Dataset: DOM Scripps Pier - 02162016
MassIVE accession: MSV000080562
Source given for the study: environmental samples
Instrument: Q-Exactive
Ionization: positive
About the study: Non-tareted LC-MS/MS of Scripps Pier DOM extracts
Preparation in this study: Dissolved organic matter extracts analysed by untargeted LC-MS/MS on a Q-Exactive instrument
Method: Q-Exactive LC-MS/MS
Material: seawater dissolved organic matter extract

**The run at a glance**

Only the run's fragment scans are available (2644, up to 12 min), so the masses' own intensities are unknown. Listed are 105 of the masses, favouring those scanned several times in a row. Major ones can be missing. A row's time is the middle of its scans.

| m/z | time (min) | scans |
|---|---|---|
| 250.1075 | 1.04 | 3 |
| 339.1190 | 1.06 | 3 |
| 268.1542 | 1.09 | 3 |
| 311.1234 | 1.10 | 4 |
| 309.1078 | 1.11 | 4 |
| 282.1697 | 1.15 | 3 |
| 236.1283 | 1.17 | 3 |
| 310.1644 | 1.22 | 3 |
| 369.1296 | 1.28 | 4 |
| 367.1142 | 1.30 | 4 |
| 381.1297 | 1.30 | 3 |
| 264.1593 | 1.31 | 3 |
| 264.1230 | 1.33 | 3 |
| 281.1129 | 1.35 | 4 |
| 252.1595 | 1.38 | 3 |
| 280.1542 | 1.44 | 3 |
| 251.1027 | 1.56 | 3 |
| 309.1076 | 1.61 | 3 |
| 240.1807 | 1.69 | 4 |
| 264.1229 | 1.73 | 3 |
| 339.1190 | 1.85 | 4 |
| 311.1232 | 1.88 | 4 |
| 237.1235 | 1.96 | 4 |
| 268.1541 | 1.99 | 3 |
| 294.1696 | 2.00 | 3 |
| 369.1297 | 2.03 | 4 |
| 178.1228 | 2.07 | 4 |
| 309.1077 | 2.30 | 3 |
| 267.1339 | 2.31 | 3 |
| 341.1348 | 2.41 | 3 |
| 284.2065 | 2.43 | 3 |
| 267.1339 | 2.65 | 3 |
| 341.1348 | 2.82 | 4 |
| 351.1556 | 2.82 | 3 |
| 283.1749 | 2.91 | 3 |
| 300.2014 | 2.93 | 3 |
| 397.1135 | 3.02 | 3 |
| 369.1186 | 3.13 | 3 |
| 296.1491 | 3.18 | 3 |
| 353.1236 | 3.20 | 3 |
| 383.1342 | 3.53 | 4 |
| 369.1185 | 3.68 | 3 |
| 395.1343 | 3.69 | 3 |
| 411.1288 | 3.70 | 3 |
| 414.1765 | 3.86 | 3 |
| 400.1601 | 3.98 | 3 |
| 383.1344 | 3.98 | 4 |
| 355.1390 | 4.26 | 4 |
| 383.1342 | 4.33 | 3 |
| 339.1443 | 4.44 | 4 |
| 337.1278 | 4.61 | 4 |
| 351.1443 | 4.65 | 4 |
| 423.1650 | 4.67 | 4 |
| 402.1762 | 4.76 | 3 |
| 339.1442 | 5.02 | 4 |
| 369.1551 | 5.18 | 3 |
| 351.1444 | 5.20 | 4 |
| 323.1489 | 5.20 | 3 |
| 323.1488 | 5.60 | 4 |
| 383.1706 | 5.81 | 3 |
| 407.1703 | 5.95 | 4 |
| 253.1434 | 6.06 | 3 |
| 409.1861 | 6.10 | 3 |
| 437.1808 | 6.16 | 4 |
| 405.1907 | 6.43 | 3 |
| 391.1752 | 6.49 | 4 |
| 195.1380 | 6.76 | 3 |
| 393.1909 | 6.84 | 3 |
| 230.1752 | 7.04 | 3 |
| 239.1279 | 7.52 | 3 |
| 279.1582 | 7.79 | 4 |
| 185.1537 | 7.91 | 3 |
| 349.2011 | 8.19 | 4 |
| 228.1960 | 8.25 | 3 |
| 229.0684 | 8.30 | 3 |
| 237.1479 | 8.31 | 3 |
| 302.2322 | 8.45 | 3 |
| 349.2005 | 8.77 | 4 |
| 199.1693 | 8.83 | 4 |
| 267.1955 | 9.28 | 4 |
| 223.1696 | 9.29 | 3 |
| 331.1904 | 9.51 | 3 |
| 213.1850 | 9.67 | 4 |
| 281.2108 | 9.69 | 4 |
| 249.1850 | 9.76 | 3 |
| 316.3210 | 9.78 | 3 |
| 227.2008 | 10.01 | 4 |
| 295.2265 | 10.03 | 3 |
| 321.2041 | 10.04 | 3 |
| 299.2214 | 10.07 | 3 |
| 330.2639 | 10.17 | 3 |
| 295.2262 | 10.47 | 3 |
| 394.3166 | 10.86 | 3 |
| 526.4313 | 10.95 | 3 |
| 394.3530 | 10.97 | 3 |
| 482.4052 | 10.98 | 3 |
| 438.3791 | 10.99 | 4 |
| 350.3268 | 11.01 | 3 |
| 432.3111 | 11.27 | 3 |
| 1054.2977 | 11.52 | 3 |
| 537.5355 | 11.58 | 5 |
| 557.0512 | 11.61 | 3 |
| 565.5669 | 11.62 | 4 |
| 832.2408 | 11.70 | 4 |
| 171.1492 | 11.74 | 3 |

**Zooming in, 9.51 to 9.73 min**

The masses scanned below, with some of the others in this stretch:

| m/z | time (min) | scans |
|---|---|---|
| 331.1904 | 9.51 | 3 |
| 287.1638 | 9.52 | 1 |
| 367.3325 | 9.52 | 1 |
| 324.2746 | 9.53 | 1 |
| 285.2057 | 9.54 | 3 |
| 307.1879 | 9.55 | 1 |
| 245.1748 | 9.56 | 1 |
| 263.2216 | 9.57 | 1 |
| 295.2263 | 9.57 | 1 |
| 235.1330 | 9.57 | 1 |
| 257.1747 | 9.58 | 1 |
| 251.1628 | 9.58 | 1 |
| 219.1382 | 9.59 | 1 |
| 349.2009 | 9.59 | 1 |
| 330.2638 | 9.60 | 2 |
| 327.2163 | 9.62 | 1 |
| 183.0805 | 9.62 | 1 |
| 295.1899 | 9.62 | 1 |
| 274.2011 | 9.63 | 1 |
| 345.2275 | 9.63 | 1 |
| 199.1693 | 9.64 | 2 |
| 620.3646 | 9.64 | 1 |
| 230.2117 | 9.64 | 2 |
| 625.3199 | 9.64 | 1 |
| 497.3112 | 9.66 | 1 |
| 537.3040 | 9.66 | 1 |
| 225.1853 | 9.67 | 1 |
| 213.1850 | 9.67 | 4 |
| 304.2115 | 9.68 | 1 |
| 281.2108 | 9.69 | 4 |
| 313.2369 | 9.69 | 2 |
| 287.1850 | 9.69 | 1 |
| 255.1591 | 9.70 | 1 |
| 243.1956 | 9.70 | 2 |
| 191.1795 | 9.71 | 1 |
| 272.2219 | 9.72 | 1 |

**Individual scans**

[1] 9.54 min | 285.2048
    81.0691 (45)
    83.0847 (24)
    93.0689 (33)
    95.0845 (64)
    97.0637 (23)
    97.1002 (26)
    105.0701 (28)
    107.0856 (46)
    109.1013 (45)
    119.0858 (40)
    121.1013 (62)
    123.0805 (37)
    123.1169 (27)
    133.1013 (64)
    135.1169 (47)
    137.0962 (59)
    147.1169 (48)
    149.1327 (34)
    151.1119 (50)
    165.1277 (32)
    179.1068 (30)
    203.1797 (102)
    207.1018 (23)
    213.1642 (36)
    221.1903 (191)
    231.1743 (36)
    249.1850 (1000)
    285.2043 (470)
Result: Ion formula C16H29O4+; adduct and structure open.
Peak assignments: 81.0691 C6H9+ | 107.0856 C8H11+ | 109.1013 C8H13+ | 121.1013 C9H13+ | 133.1013 C10H13+ | 135.1169 C10H15+ | 137.0962 C9H13O+ | 147.1169 C11H15+ | 151.1119 C10H15O+ | 203.1797 C15H23+ | 221.1903 C15H25O+ | 249.1850 C16H25O2+ | 285.2043 C16H29O4+ (precursor)

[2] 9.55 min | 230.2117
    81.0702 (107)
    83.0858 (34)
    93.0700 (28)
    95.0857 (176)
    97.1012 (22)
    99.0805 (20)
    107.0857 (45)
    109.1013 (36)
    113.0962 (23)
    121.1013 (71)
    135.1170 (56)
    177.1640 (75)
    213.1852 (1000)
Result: Likely formula C13H24O2 ([M+NH4]+, ion C13H28NO2+). Class: Organooxygen compounds.
Peak assignments: 81.0702 C6H9+ | 95.0857 C7H11+ | 107.0857 C8H11+ | 121.1013 C9H13+ | 135.1170 C10H15+ | 177.1640 C13H21+ | 213.1852 C13H25O2+
Candidates for C13H24O2 [M+NH4]+, with the chance of each: 11-methyldodecane-2,10-dione, CC(=O)CCCCCCCC(=O)C(C)C: 0.08 | tridecane-2,12-dione, CC(=O)CCCCCCCCCC(C)=O: 0.05 | not listed: 0.87

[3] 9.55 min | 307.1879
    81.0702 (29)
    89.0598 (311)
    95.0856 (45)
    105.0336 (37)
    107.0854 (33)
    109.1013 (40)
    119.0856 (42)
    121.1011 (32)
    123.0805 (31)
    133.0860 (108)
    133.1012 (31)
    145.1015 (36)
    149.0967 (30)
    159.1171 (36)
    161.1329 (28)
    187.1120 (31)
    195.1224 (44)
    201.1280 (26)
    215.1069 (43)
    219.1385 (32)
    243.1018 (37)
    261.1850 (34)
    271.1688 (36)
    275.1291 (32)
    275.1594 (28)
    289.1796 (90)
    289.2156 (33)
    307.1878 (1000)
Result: Ion formula C16H28NaO4+; adduct and structure open. This ion alone may not settle the call.
Peak assignments: 81.0702 C6H9+ | 95.0856 C7H11+ | 105.0336 C7H5O+ | 107.0854 C8H11+ | 109.1013 C8H13+ | 119.0856 C9H11+ | 121.1011 C9H13+ | 123.0805 C8H11O+ | 133.1012 C10H13+ | 145.1015 C11H13+ | 149.0967 C10H13O+ | 159.1171 C12H15+ | 161.1329 C12H17+ | 187.1120 C13H15O+ | 201.1280 C14H17O+ | 219.1385 C14H19O2+ | 307.1878 C16H28NaO4+ (precursor)

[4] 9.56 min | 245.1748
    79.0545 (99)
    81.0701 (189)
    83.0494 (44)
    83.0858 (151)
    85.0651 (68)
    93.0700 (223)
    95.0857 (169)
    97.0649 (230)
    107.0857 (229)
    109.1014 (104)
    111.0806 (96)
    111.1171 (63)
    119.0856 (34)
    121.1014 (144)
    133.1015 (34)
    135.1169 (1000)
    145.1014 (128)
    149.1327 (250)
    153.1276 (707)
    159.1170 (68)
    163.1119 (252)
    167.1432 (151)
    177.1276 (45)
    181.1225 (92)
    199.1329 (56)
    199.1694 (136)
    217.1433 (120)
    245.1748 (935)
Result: Likely formula C13H24O4 ([M+H]+, ion C13H25O4+).
Peak assignments: 79.0545 C6H7+ | 81.0701 C6H9+ | 83.0494 C5H7O+ | 83.0858 C6H11+ | 85.0651 C5H9O+ | 93.0700 C7H9+ | 95.0857 C7H11+ | 97.0649 C6H9O+ | 107.0857 C8H11+ | 109.1014 C8H13+ | 111.0806 C7H11O+ | 111.1171 C8H15+ | 121.1014 C9H13+ | 135.1169 C10H15+ | 145.1014 C11H13+ | 149.1327 C11H17+ | 153.1276 C10H17O+ | 159.1170 C12H15+ | 163.1119 C11H15O+ | 167.1432 C11H19O+ | 177.1276 C12H17O+ | 181.1225 C11H17O2+ | 199.1329 C11H19O3+ | 199.1694 C12H23O2+ | 217.1433 C11H21O4+ | 245.1748 C13H25O4+ (precursor)

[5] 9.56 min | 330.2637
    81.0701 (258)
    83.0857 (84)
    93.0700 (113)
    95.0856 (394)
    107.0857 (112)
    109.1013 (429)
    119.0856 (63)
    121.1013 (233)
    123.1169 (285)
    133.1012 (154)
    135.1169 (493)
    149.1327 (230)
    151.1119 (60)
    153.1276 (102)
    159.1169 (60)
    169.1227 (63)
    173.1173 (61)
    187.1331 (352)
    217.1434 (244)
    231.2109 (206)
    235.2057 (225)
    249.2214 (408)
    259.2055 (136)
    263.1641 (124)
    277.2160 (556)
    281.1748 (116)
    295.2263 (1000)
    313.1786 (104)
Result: Likely formula C18H32O4 ([M+NH4]+, ion C18H36NO4+).
Peak assignments: 81.0701 C6H9+ | 83.0857 C6H11+ | 93.0700 C7H9+ | 95.0856 C7H11+ | 107.0857 C8H11+ | 109.1013 C8H13+ | 119.0856 C9H11+ | 121.1013 C9H13+ | 123.1169 C9H15+ | 133.1012 C10H13+ | 135.1169 C10H15+ | 149.1327 C11H17+ | 151.1119 C10H15O+ | 153.1276 C10H17O+ | 159.1169 C12H15+ | 169.1227 C10H17O2+ | 173.1173 C9H17O3+ | 187.1331 C10H19O3+ | 217.1434 C11H21O4+ | 231.2109 C17H27+ | 235.2057 C16H27O+ | 249.2214 C17H29O+ | 259.2055 C18H27O+ | 277.2160 C18H29O2+ | 295.2263 C18H31O3+

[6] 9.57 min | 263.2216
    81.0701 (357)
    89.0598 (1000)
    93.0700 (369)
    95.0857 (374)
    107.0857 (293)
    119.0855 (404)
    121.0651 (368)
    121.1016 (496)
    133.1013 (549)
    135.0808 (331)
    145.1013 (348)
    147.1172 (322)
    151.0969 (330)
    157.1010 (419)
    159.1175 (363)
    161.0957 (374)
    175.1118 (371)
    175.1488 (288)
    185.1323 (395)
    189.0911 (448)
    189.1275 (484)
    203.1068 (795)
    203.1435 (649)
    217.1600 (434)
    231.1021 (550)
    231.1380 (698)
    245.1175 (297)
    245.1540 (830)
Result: Ion formula C14H31O4+; adduct and structure open. A better scan would help confirm this.

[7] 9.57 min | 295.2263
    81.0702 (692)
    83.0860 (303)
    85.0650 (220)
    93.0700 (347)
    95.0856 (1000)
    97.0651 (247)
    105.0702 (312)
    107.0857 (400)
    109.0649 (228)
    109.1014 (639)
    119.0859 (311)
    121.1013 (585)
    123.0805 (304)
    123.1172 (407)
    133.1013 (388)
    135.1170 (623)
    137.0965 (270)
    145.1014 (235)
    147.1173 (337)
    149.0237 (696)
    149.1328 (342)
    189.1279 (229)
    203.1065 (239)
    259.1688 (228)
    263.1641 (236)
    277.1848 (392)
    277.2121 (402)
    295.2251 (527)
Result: Comes out with scan 5, and together they fit one molecule, C18H32O4, as [M+NH4]+ there and [M+H-H2O]+ here. From this scan alone: By mass alone: 149.1328 C11H17+, 147.1173 C11H15+, 137.0965 C9H13O+, 135.1170 C10H15+, 133.1013 C10H13+, 123.1172 C9H15+, 123.0805 C8H11O+, 121.1013 C9H13+, 119.0859 C9H11+, 109.1014 C8H13+, 109.0649 C7H9O+, 107.0857 C8H11+, 105.0702 C8H9+, 97.0651 C6H9O+, 95.0856 C7H11+, 93.0700 C7H9+, 85.0650 C5H9O+, 83.0860 C6H11+, 81.0702 C6H9+. No confident formula. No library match.

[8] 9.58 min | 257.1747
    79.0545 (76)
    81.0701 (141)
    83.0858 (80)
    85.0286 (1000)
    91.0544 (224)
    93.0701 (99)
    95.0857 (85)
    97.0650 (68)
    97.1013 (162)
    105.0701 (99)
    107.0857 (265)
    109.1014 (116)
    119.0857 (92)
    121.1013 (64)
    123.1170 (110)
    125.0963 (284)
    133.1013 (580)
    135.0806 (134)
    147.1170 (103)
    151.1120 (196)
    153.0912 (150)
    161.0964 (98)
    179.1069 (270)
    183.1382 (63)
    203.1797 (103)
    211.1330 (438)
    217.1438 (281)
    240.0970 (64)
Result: Likely formula C14H24O4 ([M+H]+, ion C14H25O4+).
Peak assignments: 79.0545 C6H7+ | 81.0701 C6H9+ | 83.0858 C6H11+ | 85.0286 C4H5O2+ | 91.0544 C7H7+ | 93.0701 C7H9+ | 95.0857 C7H11+ | 97.0650 C6H9O+ | 97.1013 C7H13+ | 105.0701 C8H9+ | 107.0857 C8H11+ | 109.1014 C8H13+ | 119.0857 C9H11+ | 121.1013 C9H13+ | 123.1170 C9H15+ | 125.0963 C8H13O+ | 133.1013 C10H13+ | 135.0806 C9H11O+ | 147.1170 C11H15+ | 151.1120 C10H15O+ | 153.0912 C9H13O2+ | 161.0964 C11H13O+ | 179.1069 C11H15O2+ | 183.1382 C11H19O2+ | 211.1330 C12H19O3+ | 217.1438 C11H21O4+

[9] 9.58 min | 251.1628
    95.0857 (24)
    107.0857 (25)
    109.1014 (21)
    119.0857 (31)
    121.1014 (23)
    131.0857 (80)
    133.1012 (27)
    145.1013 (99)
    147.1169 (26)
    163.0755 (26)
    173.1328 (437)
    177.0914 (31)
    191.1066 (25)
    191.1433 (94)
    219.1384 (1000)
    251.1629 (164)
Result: Ion formula probably C13H24NaO3+. This ion alone may not settle the call. Much of the strong signal is not assigned to this ion.

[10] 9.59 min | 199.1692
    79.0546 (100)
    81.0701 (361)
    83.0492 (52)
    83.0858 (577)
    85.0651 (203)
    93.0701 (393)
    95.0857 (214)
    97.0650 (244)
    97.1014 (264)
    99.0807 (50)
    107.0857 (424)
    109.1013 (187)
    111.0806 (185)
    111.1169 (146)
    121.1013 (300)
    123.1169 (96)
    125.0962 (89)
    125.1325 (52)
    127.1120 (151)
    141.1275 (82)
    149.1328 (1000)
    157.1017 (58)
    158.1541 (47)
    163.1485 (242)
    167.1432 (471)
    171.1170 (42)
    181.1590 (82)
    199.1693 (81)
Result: Ion formula C12H23O2+; adduct and structure open.
Peak assignments: 79.0546 C6H7+ | 81.0701 C6H9+ | 83.0492 C5H7O+ | 83.0858 C6H11+ | 85.0651 C5H9O+ | 93.0701 C7H9+ | 95.0857 C7H11+ | 97.0650 C6H9O+ | 97.1014 C7H13+ | 99.0807 C6H11O+ | 107.0857 C8H11+ | 109.1013 C8H13+ | 111.0806 C7H11O+ | 111.1169 C8H15+ | 121.1013 C9H13+ | 123.1169 C9H15+ | 125.0962 C8H13O+ | 125.1325 C9H17+ | 127.1120 C8H15O+ | 141.1275 C9H17O+ | 149.1328 C11H17+ | 163.1485 C12H19+ | 167.1432 C11H19O+ | 181.1590 C12H21O+ | 199.1693 C12H23O2+ (precursor)

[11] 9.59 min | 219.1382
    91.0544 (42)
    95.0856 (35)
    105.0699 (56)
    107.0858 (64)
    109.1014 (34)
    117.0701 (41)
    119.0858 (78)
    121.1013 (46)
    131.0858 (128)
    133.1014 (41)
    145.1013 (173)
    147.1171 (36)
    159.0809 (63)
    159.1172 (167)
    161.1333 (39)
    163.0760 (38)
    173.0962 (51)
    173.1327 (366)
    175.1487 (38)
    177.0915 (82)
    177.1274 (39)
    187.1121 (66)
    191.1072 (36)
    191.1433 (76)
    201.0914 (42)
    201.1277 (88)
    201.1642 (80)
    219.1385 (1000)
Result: Ion formula C14H19O2+; adduct and structure open.
Peak assignments: 91.0544 C7H7+ | 95.0856 C7H11+ | 105.0699 C8H9+ | 107.0858 C8H11+ | 109.1014 C8H13+ | 117.0701 C9H9+ | 119.0858 C9H11+ | 121.1013 C9H13+ | 131.0858 C10H11+ | 133.1014 C10H13+ | 145.1013 C11H13+ | 147.1171 C11H15+ | 159.0809 C11H11O+ | 159.1172 C12H15+ | 161.1333 C12H17+ | 163.0760 C10H11O2+ | 173.0962 C12H13O+ | 173.1327 C13H17+ | 175.1487 C13H19+ | 177.0915 C11H13O2+ | 177.1274 C12H17O+ | 187.1121 C13H15O+ | 191.1072 C12H15O2+ | 191.1433 C13H19O+ | 201.1277 C14H17O+ | 219.1385 C14H19O2+ (precursor)

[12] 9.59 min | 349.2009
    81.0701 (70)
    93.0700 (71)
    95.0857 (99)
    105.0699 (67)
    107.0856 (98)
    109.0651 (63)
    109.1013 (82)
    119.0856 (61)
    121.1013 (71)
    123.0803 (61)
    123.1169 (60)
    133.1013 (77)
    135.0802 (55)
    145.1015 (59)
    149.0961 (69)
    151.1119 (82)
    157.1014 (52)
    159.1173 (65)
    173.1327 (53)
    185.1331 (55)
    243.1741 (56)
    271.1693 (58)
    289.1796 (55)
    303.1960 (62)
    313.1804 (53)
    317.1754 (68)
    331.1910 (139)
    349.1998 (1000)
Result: Likely formula C20H28O5 ([M+H]+, ion C20H29O5+).
Peak assignments: 81.0701 C6H9+ | 93.0700 C7H9+ | 95.0857 C7H11+ | 105.0699 C8H9+ | 107.0856 C8H11+ | 109.0651 C7H9O+ | 109.1013 C8H13+ | 119.0856 C9H11+ | 121.1013 C9H13+ | 123.0803 C8H11O+ | 123.1169 C9H15+ | 133.1013 C10H13+ | 135.0802 C9H11O+ | 145.1015 C11H13+ | 149.0961 C10H13O+ | 151.1119 C10H15O+ | 157.1014 C12H13+ | 159.1173 C12H15+ | 173.1327 C13H17+ | 185.1331 C14H17+ | 243.1741 C17H23O+ | 271.1693 C18H23O2+ | 289.1796 C18H25O3+ | 303.1960 C19H27O3+ | 313.1804 C20H25O3+ | 317.1754 C19H25O4+ | 331.1910 C20H27O4+ | 349.1998 C20H29O5+ (precursor)
Candidates for C20H28O5 [M+H]+, with the chance of each: Tricholomalide A, C=C1COC2C3C(=O)CC(C(C)C)C3(C)CC3OC(=O)CC3(C)C12O: 0.15 | not listed: 0.85

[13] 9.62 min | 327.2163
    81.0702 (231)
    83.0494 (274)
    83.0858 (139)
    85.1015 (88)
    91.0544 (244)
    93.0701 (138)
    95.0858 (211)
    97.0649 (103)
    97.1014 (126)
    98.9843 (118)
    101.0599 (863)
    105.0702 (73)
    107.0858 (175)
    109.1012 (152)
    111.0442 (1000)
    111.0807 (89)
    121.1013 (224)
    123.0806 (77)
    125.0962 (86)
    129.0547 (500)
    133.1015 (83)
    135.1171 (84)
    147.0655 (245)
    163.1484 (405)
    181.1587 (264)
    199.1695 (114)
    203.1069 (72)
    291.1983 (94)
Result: Ion formula probably C18H31O5+.
Peak assignments: 81.0702 C6H9+ | 83.0494 C5H7O+ | 83.0858 C6H11+ | 85.1015 C6H13+ | 91.0544 C7H7+ | 93.0701 C7H9+ | 95.0858 C7H11+ | 97.0649 C6H9O+ | 97.1014 C7H13+ | 101.0599 C5H9O2+ | 105.0702 C8H9+ | 107.0858 C8H11+ | 109.1012 C8H13+ | 111.0442 C6H7O2+ | 111.0807 C7H11O+ | 121.1013 C9H13+ | 123.0806 C8H11O+ | 125.0962 C8H13O+ | 129.0547 C6H9O3+ | 133.1015 C10H13+ | 135.1171 C10H15+ | 147.0655 C6H11O4+ | 163.1484 C12H19+ | 181.1587 C12H21O+ | 199.1695 C12H23O2+

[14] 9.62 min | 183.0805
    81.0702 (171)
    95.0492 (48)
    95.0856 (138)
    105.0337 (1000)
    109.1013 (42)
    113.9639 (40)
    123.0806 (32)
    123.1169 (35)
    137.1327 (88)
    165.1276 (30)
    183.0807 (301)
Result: Ion formula C13H11O+; adduct and structure open. Class: Benzene and substituted derivatives.
Peak assignments: 95.0492 C6H7O+ | 105.0337 C7H5O+ | 183.0807 C13H11O+ (precursor)

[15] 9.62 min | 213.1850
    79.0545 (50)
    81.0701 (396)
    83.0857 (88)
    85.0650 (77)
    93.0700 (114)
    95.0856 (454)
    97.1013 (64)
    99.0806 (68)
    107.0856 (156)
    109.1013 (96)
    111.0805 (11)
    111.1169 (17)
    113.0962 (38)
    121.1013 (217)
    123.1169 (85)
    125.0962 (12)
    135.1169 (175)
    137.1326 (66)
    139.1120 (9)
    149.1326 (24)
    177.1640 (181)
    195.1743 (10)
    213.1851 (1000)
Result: Appears at about the same time as scan 2, and together they fit one molecule, C13H24O2, as [M+NH4]+ there and [M+H]+ here. So this ion is probably C13H25O2+.
Peak assignments: 79.0545 C6H7+ | 81.0701 C6H9+ | 83.0857 C6H11+ | 85.0650 C5H9O+ | 93.0700 C7H9+ | 95.0856 C7H11+ | 97.1013 C7H13+ | 99.0806 C6H11O+ | 107.0856 C8H11+ | 109.1013 C8H13+ | 113.0962 C7H13O+ | 123.1169 C9H15+ | 135.1169 C10H15+ | 137.1326 C10H17+ | 149.1326 C11H17+ | 177.1640 C13H21+ | 213.1851 C13H25O2+ (precursor)

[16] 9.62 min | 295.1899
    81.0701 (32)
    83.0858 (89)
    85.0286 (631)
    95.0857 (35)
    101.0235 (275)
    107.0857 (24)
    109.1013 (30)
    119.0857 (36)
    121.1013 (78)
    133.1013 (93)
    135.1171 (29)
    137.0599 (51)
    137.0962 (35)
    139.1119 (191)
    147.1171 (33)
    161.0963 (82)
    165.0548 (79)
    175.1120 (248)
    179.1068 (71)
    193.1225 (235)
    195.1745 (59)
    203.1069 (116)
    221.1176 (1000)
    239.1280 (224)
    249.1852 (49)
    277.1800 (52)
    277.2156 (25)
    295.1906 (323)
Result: Likely formula C17H26O4 ([M+H]+, ion C17H27O4+).
Peak assignments: 83.0858 C6H11+ | 85.0286 C4H5O2+ | 101.0235 C4H5O3+ | 121.1013 C9H13+ | 133.1013 C10H13+ | 137.0599 C8H9O2+ | 139.1119 C9H15O+ | 161.0963 C11H13O+ | 165.0548 C9H9O3+ | 175.1120 C12H15O+ | 179.1068 C11H15O2+ | 193.1225 C12H17O2+ | 195.1745 C13H23O+ | 221.1176 C13H17O3+ | 239.1280 C13H19O4+ | 249.1852 C16H25O2+ | 277.1800 C17H25O3+ | 295.1906 C17H27O4+ (precursor)

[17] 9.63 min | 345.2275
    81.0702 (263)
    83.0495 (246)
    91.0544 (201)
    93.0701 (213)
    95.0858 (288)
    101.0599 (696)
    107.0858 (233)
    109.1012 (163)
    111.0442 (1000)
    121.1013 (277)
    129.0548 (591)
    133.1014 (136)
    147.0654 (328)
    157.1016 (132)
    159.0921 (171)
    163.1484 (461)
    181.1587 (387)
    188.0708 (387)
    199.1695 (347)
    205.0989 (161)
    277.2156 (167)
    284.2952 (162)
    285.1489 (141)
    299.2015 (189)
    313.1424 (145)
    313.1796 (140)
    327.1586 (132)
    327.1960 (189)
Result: Likely formula C18H32O6 ([M+H]+, ion C18H33O6+).
Peak assignments: 81.0702 C6H9+ | 83.0495 C5H7O+ | 91.0544 C7H7+ | 93.0701 C7H9+ | 95.0858 C7H11+ | 101.0599 C5H9O2+ | 107.0858 C8H11+ | 109.1012 C8H13+ | 111.0442 C6H7O2+ | 121.1013 C9H13+ | 129.0548 C6H9O3+ | 133.1014 C10H13+ | 147.0654 C6H11O4+ | 157.1016 C12H13+ | 163.1484 C12H19+ | 181.1587 C12H21O+ | 199.1695 C12H23O2+

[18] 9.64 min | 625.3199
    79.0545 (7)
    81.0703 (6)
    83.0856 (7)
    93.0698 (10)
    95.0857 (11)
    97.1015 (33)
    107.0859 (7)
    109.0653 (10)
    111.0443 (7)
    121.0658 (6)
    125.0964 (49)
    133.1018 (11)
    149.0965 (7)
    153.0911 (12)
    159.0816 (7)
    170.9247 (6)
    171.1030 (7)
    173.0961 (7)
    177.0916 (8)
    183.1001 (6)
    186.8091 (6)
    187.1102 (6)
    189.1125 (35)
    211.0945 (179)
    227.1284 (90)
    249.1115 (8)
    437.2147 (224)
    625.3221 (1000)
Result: Ion formula probably C30H50NaO12+.
Peak assignments: 93.0698 C7H9+ | 95.0857 C7H11+ | 97.1015 C7H13+ | 109.0653 C7H9O+ | 125.0964 C8H13O+ | 133.1018 C10H13+ | 153.0911 C9H13O2+ | 189.1125 C9H17O4+ | 211.0945 C9H16NaO4+ | 227.1284 C12H19O4+ | 437.2147 C21H34NaO8+ | 625.3221 C30H50NaO12+ (precursor)

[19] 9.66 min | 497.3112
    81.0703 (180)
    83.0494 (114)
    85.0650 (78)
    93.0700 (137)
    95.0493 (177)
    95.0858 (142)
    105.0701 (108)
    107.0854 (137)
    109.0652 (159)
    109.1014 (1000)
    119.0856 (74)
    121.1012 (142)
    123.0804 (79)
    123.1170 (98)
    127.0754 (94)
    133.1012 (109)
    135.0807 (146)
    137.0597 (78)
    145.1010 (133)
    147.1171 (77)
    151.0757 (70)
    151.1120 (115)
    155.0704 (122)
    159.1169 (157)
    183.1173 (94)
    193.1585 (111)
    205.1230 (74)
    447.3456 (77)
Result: Likely formula C27H44O8 ([M+H]+, ion C27H45O8+).
Peak assignments: 81.0703 C6H9+ | 83.0494 C5H7O+ | 85.0650 C5H9O+ | 93.0700 C7H9+ | 95.0493 C6H7O+ | 95.0858 C7H11+ | 105.0701 C8H9+ | 107.0854 C8H11+ | 109.0652 C7H9O+ | 109.1014 C8H13+ | 119.0856 C9H11+ | 121.1012 C9H13+ | 123.0804 C8H11O+ | 123.1170 C9H15+ | 127.0754 C7H11O2+ | 133.1012 C10H13+ | 135.0807 C9H11O+ | 137.0597 C8H9O2+ | 145.1010 C11H13+ | 147.1171 C11H15+ | 151.0757 C9H11O2+ | 151.1120 C10H15O+ | 155.0704 C8H11O3+ | 159.1169 C12H15+ | 183.1173 C14H15+ | 193.1585 C13H21O+ | 205.1230 C13H17O2+

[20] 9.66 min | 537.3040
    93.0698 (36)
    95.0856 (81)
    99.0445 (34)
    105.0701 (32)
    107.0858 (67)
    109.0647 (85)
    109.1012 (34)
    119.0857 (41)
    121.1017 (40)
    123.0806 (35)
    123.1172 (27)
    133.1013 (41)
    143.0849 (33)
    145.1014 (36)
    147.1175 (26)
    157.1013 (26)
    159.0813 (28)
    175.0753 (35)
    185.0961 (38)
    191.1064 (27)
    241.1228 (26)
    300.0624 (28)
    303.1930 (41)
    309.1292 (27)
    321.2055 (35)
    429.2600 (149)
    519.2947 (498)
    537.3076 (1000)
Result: Mass differences fit H2O to 519.2947. By mass alone: 157.1013 C12H13+, 147.1175 C11H15+, 145.1014 C11H13+, 133.1013 C10H13+, 123.1172 C9H15+, 123.0806 C8H11O+, 121.1017 C9H13+, 119.0857 C9H11+, 109.1012 C8H13+, 109.0647 C7H9O+, 107.0858 C8H11+, 105.0701 C8H9+, 99.0445 C5H7O2+, 95.0856 C7H11+, 93.0698 C7H9+. No confident formula. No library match.

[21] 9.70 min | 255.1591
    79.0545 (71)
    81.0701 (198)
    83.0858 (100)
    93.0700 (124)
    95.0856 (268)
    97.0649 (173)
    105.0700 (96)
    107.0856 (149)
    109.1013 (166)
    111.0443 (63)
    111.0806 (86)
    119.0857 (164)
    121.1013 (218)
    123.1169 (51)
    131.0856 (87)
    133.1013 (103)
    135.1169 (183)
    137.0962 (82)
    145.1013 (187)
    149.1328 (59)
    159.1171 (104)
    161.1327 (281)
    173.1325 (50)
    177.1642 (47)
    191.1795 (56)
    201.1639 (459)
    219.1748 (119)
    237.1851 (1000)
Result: Ion formula C14H23O4+; adduct and structure open.
Peak assignments: 79.0545 C6H7+ | 81.0701 C6H9+ | 83.0858 C6H11+ | 93.0700 C7H9+ | 95.0856 C7H11+ | 97.0649 C6H9O+ | 105.0700 C8H9+ | 107.0856 C8H11+ | 109.1013 C8H13+ | 111.0443 C6H7O2+ | 111.0806 C7H11O+ | 119.0857 C9H11+ | 121.1013 C9H13+ | 123.1169 C9H15+ | 131.0856 C10H11+ | 133.1013 C10H13+ | 135.1169 C10H15+ | 137.0962 C9H13O+ | 145.1013 C11H13+ | 149.1328 C11H17+ | 159.1171 C12H15+ | 161.1327 C12H17+ | 173.1325 C13H17+ | 177.1642 C13H21+

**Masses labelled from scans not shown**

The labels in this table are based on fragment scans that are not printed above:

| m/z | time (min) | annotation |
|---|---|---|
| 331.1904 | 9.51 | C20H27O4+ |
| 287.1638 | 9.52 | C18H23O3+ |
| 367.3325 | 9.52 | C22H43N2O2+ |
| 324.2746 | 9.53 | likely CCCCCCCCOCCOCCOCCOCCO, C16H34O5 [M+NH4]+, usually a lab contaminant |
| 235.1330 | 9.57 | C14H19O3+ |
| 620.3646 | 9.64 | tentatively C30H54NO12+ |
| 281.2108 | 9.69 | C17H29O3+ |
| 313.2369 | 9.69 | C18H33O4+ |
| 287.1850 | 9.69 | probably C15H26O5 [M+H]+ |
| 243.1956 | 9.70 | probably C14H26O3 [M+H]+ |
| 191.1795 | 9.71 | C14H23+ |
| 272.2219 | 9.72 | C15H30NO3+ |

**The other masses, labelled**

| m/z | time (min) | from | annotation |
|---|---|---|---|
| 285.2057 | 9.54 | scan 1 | C16H29O4+ |
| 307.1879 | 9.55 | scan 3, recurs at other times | probably C16H28NaO4+ (perhaps background, or a peak's tail) |
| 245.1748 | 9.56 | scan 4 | probably C13H24O4 [M+H]+ |
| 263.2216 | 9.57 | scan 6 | probably C14H31O4+ |
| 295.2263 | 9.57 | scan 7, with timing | probably [M+H-H2O]+ of the molecule that gives 330.2638 (C18H32O4) |
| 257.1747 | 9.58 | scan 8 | probably C14H24O4 [M+H]+ |
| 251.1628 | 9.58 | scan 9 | tentatively C13H24NaO3+ (the spectrum may be mixed) |
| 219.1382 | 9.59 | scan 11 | C14H19O2+ |
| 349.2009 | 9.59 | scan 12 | probably C20H28O5 [M+H]+ |
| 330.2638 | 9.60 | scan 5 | probably C18H32O4 [M+NH4]+ |
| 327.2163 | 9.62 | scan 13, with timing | probably [M+H-H2O]+ of the molecule that gives 345.2275 (C18H32O6) |
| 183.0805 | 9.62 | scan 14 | C13H11O+ |
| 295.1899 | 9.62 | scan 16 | probably C17H26O4 [M+H]+ |
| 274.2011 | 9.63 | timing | probably [M+NH4]+ of the molecule that gives 257.1747 (C14H24O4) |
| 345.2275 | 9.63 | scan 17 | probably C18H32O6 [M+H]+ |
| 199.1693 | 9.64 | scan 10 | C12H23O2+ |
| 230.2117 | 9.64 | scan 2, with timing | probably [M+NH4]+ of the molecule that gives 213.1850 (C13H24O2) |
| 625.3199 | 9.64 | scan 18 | tentatively C30H50NaO12+ |
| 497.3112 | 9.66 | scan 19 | probably C27H44O8 [M+H]+ |
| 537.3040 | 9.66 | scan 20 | unlabelled |
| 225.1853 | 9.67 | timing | probably [M+H-H2O]+ of the molecule that gives 243.1956 (C14H26O3) |
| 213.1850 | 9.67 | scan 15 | probably C13H24O2 [M+H]+ |
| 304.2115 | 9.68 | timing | probably [M+NH4]+ of the molecule that gives 287.1850 (C15H26O5) |
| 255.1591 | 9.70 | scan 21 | C14H23O4+ |

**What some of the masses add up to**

- At 9.58 min, 2 masses probably come from one molecule, C14H24O4: 257.1747 [M+H]+ and 274.2011 [M+NH4]+.
- At 9.60 min, 2 masses probably come from one molecule, C18H32O4: 330.2638 [M+NH4]+ and 295.2263 [M+H-H2O]+.
- At 9.63 min, 2 masses probably come from one molecule, C18H32O6: 345.2275 [M+H]+ and 327.2163 [M+H-H2O]+.
- At 9.67 min, 2 masses probably come from one molecule, C13H24O2: 213.1850 [M+H]+ and 230.2117 [M+NH4]+.
- At 9.69 min, 2 masses probably come from one molecule, C15H26O5: 287.1850 [M+H]+ and 304.2115 [M+NH4]+.
- At 9.70 min, 2 masses probably come from one molecule, C14H26O3: 243.1956 [M+H]+ and 225.1853 [M+H-H2O]+.